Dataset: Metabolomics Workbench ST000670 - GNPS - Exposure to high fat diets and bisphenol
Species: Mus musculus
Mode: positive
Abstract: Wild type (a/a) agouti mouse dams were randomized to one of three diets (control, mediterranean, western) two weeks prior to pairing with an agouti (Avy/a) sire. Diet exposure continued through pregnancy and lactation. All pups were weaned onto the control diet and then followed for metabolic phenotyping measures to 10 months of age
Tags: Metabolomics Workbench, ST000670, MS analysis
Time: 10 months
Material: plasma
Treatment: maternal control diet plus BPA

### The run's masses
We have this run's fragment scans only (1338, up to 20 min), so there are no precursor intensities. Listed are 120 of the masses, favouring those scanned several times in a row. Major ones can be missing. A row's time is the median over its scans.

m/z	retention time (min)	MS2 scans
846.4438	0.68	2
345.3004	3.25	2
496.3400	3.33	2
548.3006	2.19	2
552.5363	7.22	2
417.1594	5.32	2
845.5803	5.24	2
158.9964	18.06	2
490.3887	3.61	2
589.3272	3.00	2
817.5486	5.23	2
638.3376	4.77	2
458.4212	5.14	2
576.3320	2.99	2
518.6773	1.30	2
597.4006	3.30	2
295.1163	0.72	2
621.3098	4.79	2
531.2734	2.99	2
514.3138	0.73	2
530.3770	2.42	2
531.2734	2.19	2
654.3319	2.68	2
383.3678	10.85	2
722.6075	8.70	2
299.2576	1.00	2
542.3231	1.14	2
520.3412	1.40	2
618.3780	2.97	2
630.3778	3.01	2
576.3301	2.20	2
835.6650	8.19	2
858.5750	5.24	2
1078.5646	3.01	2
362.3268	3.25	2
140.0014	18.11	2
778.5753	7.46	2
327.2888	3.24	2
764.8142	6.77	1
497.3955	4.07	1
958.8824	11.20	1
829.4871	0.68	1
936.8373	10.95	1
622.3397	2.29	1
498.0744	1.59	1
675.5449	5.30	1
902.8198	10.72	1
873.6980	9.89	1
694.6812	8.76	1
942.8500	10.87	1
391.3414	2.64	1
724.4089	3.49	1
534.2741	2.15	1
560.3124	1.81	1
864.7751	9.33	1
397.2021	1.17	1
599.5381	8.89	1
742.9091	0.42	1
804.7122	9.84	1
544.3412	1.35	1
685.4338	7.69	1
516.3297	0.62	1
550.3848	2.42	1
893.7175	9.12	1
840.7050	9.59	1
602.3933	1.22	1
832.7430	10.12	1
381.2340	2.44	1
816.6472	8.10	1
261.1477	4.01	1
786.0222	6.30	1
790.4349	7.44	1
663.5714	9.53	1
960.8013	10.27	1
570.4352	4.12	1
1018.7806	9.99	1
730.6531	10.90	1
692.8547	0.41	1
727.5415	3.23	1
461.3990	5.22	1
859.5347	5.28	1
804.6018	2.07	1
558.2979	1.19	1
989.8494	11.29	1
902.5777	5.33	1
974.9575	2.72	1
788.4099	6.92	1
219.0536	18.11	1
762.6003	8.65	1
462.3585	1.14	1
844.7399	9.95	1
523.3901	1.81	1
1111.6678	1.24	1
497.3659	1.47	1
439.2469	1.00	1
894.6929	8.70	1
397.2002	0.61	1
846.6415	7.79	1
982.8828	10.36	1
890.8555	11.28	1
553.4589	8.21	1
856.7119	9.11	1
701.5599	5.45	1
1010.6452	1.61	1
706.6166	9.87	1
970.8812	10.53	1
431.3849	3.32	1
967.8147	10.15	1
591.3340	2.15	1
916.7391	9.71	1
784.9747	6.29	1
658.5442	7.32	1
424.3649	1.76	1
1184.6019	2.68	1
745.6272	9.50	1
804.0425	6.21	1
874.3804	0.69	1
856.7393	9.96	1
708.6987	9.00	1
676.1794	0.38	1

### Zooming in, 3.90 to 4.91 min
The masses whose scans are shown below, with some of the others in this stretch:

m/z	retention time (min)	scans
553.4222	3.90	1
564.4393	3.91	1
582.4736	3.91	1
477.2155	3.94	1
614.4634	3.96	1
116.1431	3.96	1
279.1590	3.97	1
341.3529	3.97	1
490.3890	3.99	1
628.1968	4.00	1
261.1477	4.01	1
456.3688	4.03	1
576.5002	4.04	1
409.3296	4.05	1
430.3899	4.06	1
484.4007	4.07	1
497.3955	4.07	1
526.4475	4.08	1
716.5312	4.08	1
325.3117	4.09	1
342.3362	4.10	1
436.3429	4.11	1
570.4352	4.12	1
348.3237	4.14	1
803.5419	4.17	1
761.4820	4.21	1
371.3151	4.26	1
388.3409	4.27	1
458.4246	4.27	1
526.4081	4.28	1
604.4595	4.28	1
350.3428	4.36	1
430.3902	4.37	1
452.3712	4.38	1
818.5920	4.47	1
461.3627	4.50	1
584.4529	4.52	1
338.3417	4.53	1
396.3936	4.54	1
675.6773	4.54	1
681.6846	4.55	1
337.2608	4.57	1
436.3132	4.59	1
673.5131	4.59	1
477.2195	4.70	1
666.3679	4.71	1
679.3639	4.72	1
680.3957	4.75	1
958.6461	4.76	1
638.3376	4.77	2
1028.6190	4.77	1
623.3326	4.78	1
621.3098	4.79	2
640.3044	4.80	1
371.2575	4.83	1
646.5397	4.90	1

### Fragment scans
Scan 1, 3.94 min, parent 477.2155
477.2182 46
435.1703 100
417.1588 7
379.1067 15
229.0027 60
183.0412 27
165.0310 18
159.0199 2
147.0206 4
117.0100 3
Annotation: Tentative composition C22H39O7P2+. Confidence 0.74. Class: Benzene and substituted derivatives.
Peak assignments:
477.2182 = C22H39O7P2+ (precursor)
435.1703 = C19H33O7P2+ (C3H6 lost)
417.1588 = C19H31O6P2+ (C3H8O lost)
379.1067 = C15H25O7P2+ (C7H14 lost)
229.0027 = C5H11O6P2+
165.0310 = C5H10O4P+
147.0206 = C5H8O3P+

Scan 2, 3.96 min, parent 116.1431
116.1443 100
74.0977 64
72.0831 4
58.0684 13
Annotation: Likely formula C7H17N ([M+H]+, ion C7H18N+). Confidence 0.99.
Candidates for C7H17N [M+H]+, with the chance of each:
Tuaminoheptane, CCCCCC(C)N, p=33%
CCCN(CC)CC, p=14%
N-methyl-N-propan-2-ylpropan-1-amine, CCCN(C)C(C)C, p=11%
Heptylamine, CCCCCCCN, p=5%
other, p=37%
Peak assignments:
116.1443 = C7H18N+ (precursor)
74.0977 = C4H12N+ (C3H6 lost)

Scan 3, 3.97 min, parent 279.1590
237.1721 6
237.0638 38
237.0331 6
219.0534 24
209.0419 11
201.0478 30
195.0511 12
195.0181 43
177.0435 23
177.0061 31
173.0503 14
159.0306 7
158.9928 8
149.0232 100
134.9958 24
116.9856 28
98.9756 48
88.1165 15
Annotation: Likely formula C16H22O4 ([M+H]+, ion C16H23O4+). Some main peaks are unassigned, so the spectrum may be mixed.

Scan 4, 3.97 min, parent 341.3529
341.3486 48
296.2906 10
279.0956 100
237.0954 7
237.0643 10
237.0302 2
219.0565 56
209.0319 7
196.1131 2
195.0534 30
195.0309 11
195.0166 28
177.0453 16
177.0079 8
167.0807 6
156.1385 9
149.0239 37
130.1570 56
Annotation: Composition C21H45N2O+; not identified further. A better scan would help confirm this. Some main peaks are unassigned, so the spectrum may be mixed.

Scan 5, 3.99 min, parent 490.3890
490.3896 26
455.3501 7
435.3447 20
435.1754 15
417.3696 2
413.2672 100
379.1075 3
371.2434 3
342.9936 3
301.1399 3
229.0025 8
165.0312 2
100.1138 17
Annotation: Tentative composition C30H52NO4+. A better scan would help confirm this. Some main peaks are unassigned, so the spectrum may be mixed.

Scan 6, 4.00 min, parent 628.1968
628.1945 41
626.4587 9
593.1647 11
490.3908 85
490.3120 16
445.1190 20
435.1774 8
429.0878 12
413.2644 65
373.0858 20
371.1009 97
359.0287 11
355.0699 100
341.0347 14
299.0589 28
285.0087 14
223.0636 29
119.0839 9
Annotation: Likely siloxane background ion. A better scan would help confirm this. Confidence 0.93.

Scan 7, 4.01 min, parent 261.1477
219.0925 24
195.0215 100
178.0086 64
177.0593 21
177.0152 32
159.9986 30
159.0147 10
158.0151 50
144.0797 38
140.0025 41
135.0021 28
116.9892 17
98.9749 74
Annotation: Tentative composition C16H21O3+. This ion alone may not settle the call. Some main peaks are unassigned, so the spectrum may be mixed.

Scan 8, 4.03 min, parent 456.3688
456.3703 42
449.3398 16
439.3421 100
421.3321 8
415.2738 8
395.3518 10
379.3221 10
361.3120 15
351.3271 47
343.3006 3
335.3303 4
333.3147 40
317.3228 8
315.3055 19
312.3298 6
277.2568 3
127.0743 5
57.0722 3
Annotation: Composition C26H50NO5+; not identified further. Confidence 0.99.
Peak assignments:
456.3703 = C26H50NO5+ (precursor)
439.3421 = C26H47O5+ (NH3 lost)
421.3321 = C26H45O4+ (H2O + NH3 lost)
395.3518 = C25H47O3+ (CH3NO2 lost)
379.3221 = C24H43O3+ (C2H7NO2 lost)
361.3120 = C24H41O2+
351.3271 = C23H43O2+
333.3147 = C23H41O+
317.3228 = C23H41+
315.3055 = C23H39+

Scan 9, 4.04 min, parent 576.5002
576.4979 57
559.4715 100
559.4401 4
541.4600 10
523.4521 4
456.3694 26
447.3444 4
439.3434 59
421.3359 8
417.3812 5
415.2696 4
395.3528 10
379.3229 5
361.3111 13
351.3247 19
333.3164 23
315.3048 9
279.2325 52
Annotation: Likely formula C36H62O4 ([M+NH4]+, ion C36H66NO4+). Confidence 0.85.
Peak assignments:
576.4979 = C36H66NO4+ (precursor)
559.4715 = C36H63O4+ (NH3 lost)
541.4600 = C36H61O3+ (H2O + NH3 lost)
523.4521 = C36H59O2+ (2 H2O + NH3 lost)
447.3444 = C28H47O4+
395.3528 = C25H47O3+
379.3229 = C24H43O3+
361.3111 = C24H41O2+
351.3247 = C23H43O2+
333.3164 = C23H41O+
315.3048 = C23H39+
279.2325 = C18H31O2+

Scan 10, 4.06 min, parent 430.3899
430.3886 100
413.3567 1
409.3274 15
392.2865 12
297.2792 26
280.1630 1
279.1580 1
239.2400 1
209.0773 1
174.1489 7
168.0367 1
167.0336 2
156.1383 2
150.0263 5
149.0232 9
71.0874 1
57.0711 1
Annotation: Composition C25H52NO4+; not identified further. A better scan would help confirm this.

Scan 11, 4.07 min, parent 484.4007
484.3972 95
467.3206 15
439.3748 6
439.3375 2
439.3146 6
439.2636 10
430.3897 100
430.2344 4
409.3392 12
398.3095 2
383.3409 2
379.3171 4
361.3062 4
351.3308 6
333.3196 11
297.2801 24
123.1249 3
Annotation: Tentative formulas, best first: C28H54NO5+, score 0.19.

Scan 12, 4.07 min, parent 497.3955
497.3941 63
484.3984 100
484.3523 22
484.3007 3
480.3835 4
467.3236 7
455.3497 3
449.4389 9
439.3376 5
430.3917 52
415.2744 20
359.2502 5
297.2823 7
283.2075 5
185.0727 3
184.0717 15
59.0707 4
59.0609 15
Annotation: Composition C28H53N2O5+; not identified further. This ion alone may not settle the call.

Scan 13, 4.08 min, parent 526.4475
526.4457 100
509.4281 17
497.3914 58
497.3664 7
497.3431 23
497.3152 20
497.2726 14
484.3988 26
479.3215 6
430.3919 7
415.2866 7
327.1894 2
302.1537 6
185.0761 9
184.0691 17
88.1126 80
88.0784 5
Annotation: Losses from the precursor: C3H6 to 484.3988. Fragments with one fitting formula: 88.1126 C5H14N+.

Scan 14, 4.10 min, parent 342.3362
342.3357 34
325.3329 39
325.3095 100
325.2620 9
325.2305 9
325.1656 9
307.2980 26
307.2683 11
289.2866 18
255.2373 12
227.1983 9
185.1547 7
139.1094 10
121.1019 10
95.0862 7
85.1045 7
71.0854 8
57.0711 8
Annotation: Composition C21H44NO2+; not identified further. Confidence 0.93.
Peak assignments:
342.3357 = C21H44NO2+ (precursor)
325.3095 = C21H41O2+ (NH3 lost)
307.2980 = C21H39O+ (H2O + NH3 lost)
185.1547 = C11H21O2+
121.1019 = C9H13+
95.0862 = C7H11+
71.0854 = C5H11+
57.0711 = C4H9+

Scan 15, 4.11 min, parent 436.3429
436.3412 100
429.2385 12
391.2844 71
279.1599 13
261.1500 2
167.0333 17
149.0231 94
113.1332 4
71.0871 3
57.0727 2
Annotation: Likely formula C26H42O4 ([M+NH4]+, ion C26H46NO4+). Confidence 0.94.
Peak assignments:
436.3412 = C26H46NO4+ (precursor)
391.2844 = C24H39O4+ (C2H7N lost)
279.1599 = C16H23O4+
167.0333 = C8H7O4+
149.0231 = C8H5O3+
113.1332 = C8H17+

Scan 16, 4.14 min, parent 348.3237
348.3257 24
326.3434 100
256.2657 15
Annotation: Tentative composition C21H43NNaO+. This ion alone may not settle the call. Some main peaks are unassigned, so the spectrum may be mixed.

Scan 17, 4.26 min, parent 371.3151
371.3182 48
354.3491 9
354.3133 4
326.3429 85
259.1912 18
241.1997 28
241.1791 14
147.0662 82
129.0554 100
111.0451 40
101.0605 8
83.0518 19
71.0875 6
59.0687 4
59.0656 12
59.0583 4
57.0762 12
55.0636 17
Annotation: Likely formula C22H42O4 ([M+H]+, ion C22H43O4+). Confidence 0.98.
Peak assignments:
371.3182 = C22H43O4+ (precursor)
259.1912 = C14H27O4+
241.1791 = C14H25O3+
147.0662 = C6H11O4+
129.0554 = C6H9O3+
111.0451 = C6H7O2+
101.0605 = C5H9O2+

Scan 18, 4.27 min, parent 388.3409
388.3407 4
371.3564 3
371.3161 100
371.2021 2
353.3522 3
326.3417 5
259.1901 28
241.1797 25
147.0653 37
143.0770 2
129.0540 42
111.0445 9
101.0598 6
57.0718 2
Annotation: Comes out with scan 17, and the two masses fit one molecule, C22H42O4, as [M+H]+ there and [M+NH4]+ here. Likely Di(2-ethylhexyl) adipate, CCCCC(CC)COC(=O)CCCCC(=O)OCC(CC)CCCC (C22H42O4, [M+NH4]+). Confidence 0.84.
Candidates for C22H42O4 [M+NH4]+, with the chance of each:
Di(2-ethylhexyl) adipate, CCCCC(CC)COC(=O)CCCCC(=O)OCC(CC)CCCC, p=84%
Dioctyl adipate, CCCCCCCCOC(=O)CCCCC(=O)OCCCCCCCC, p=7%
other, p=9%
Peak assignments:
388.3407 = C22H46NO4+ (precursor)
371.3161 = C22H43O4+ (NH3 lost)
326.3417 = C21H44NO+ (CH2O3 lost)
259.1901 = C14H27O4+
147.0653 = C6H11O4+
129.0540 = C6H9O3+
111.0445 = C6H7O2+
101.0598 = C5H9O2+

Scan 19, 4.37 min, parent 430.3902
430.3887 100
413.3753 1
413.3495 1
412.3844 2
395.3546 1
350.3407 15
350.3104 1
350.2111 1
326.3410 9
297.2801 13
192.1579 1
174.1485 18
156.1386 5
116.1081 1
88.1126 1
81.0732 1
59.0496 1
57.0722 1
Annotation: Tentative composition C25H52NO4+. Confidence 0.60.
Peak assignments:
430.3887 = C25H52NO4+ (precursor)
350.3407 = C23H44NO+
326.3410 = C21H44NO+
297.2801 = C19H37O2+
174.1485 = C9H20NO2+
156.1386 = C9H18NO+

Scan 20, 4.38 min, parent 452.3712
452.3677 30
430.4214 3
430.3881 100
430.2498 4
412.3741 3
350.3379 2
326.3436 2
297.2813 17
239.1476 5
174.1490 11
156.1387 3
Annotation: Composition C25H51NNaO4+; not identified further. This ion alone may not settle the call. Some main peaks are unassigned, so the spectrum may be mixed.

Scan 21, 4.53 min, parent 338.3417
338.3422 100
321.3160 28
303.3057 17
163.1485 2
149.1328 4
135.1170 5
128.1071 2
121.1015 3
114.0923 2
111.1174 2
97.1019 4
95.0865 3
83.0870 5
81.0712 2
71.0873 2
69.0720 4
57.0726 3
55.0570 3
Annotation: Composition C22H44NO+; not identified further. Confidence 1.00.
Peak assignments:
338.3422 = C22H44NO+ (precursor)
321.3160 = C22H41O+ (NH3 lost)
303.3057 = C22H39+ (H2O + NH3 lost)
163.1485 = C12H19+
149.1328 = C11H17+
135.1170 = C10H15+
128.1071 = C7H14NO+
121.1015 = C9H13+
114.0923 = C6H12NO+
111.1174 = C8H15+
97.1019 = C7H13+
95.0865 = C7H11+
81.0712 = C6H9+

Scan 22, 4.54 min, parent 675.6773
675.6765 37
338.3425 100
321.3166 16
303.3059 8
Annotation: Composition C44H87N2O2+; not identified further. Confidence 0.98.
Peak assignments:
675.6765 = C44H87N2O2+ (precursor)
338.3425 = C22H44NO+
321.3166 = C22H41O+
303.3059 = C22H39+

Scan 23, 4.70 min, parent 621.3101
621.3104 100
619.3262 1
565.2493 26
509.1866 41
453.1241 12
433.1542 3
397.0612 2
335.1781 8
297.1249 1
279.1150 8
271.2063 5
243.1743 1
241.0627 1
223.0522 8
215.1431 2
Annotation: Likely formula C33H50O7P2 ([M+H]+, ion C33H51O7P2+). Confidence 0.94.
Peak assignments:
621.3104 = C33H51O7P2+ (precursor)
565.2493 = C29H43O7P2+ (C4H8 lost)
509.1866 = C25H35O7P2+
453.1241 = C21H27O7P2+
433.1542 = C19H31O7P2+
397.0612 = C17H19O7P2+
279.1150 = C15H20O3P+
271.2063 = C19H27O+
223.0522 = C11H12O3P+
215.1431 = C15H19O+

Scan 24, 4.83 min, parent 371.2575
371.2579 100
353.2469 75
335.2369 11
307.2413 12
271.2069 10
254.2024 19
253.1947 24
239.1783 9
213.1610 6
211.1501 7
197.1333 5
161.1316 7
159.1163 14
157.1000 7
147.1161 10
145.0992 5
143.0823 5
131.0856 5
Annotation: Composition C24H35O3+; not identified further. Confidence 1.00.
Peak assignments:
371.2579 = C24H35O3+ (precursor)
353.2469 = C24H33O2+ (H2O lost)
335.2369 = C24H31O+ (2 H2O lost)
307.2413 = C23H31+ (CH2O2 + H2O lost)
271.2069 = C19H27O+
254.2024 = C19H26+•
253.1947 = C19H25+
239.1783 = C18H23+
197.1333 = C15H17+
161.1316 = C12H17+
159.1163 = C12H15+
147.1161 = C11H15+
131.0856 = C10H11+

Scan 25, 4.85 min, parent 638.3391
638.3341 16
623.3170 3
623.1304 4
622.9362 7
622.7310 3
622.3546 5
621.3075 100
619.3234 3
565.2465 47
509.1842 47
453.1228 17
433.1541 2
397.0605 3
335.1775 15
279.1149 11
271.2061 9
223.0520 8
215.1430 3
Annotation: Comes out with scan 23, and the two masses fit one molecule, C33H50O7P2, as [M+H]+ there and [M+NH4]+ here. That would make the ion C33H54NO7P2+.
Candidates for C33H50O7P2 [M+NH4]+, with the chance of each:
CC(C)(C)c1ccc(OP2OCC3(CO2)COP(=O)(Oc2ccc(C(C)(C)C)cc2C(C)(C)C)OC3)c(C(C)(C)C)c1, p=39%
other, p=61%
Peak assignments:
638.3341 = C33H54NO7P2+ (precursor)
621.3075 = C33H51O7P2+ (NH3 lost)
565.2465 = C29H43O7P2+ (C4H11N lost)
509.1842 = C25H35O7P2+
453.1228 = C21H27O7P2+
279.1149 = C15H20O3P+
271.2061 = C19H27O+
223.0520 = C11H12O3P+

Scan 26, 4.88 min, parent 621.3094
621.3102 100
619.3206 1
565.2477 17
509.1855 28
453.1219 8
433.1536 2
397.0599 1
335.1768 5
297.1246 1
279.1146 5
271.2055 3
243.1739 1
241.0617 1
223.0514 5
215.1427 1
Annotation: Likely formula C33H50O7P2 ([M+H]+, ion C33H51O7P2+). Confidence 0.93. Class: Benzene and substituted derivatives.
Peak assignments:
621.3102 = C33H51O7P2+ (precursor)
565.2477 = C29H43O7P2+ (C4H8 lost)
509.1855 = C25H35O7P2+
453.1219 = C21H27O7P2+
433.1536 = C19H31O7P2+
397.0599 = C17H19O7P2+
271.2055 = C19H27O+
215.1427 = C15H19O+

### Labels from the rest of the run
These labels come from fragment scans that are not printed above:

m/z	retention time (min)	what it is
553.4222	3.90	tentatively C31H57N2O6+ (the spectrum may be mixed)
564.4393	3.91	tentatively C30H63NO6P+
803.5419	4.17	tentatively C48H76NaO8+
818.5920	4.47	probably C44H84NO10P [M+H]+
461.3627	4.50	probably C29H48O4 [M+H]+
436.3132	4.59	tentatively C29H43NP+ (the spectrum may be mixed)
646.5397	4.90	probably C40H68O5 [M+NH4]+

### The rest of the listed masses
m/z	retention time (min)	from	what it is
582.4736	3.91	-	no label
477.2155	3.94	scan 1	tentatively C22H39O7P2+
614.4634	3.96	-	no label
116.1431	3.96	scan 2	probably C7H17N [M+H]+
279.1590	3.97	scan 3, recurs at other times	probably C16H22O4 [M+H]+ (the spectrum may be mixed) (perhaps background, or a peak's tail)
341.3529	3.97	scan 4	probably C21H45N2O+ (the spectrum may be mixed)
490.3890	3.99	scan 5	tentatively C30H52NO4+ (the spectrum may be mixed)
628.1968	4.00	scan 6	probably a siloxane background ion
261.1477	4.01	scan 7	tentatively C16H21O3+ (the spectrum may be mixed)
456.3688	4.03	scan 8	C26H50NO5+
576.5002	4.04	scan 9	probably C36H62O4 [M+NH4]+
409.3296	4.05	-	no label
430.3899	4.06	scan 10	probably C25H52NO4+
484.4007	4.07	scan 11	no label
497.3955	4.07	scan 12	probably C28H53N2O5+
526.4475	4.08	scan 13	no label
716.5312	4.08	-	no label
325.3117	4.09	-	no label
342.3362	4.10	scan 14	C21H44NO2+
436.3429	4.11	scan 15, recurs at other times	probably C26H42O4 [M+NH4]+ (perhaps background, or a peak's tail)
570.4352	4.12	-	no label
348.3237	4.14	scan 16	tentatively C21H43NNaO+ (the spectrum may be mixed)
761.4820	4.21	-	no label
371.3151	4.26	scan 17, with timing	probably [M+H]+ of the molecule that gives 388.3409 (likely Di(2-ethylhexyl) adipate), usually a lab contaminant
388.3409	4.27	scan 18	likely Di(2-ethylhexyl) adipate, C22H42O4 [M+NH4]+, usually a lab contaminant
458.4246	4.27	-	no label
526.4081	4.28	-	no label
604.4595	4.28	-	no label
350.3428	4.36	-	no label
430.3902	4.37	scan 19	tentatively C25H52NO4+
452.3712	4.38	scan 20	probably C25H51NNaO4+ (the spectrum may be mixed)
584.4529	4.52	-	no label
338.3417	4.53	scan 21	C22H44NO+
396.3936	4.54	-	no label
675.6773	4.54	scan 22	C44H87N2O2+
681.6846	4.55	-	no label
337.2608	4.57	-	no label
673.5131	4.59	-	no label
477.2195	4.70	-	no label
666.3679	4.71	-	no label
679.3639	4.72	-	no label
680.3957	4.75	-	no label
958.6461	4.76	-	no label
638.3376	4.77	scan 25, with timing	probably [M+NH4]+ of the molecule that gives 621.3098 (C33H50O7P2)
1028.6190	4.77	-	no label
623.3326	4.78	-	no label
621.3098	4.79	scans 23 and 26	probably C33H50O7P2 [M+H]+
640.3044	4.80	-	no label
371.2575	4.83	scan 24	C24H35O3+

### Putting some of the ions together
- At 4.27 min, 2 masses probably come from one molecule, likely Di(2-ethylhexyl) adipate (C22H42O4), usually a lab contaminant: 388.3409 [M+NH4]+ and 371.3151 [M+H]+.
- At 4.79 min, 2 masses probably come from one molecule, C33H50O7P2: 621.3098 [M+H]+ and 638.3376 [M+NH4]+.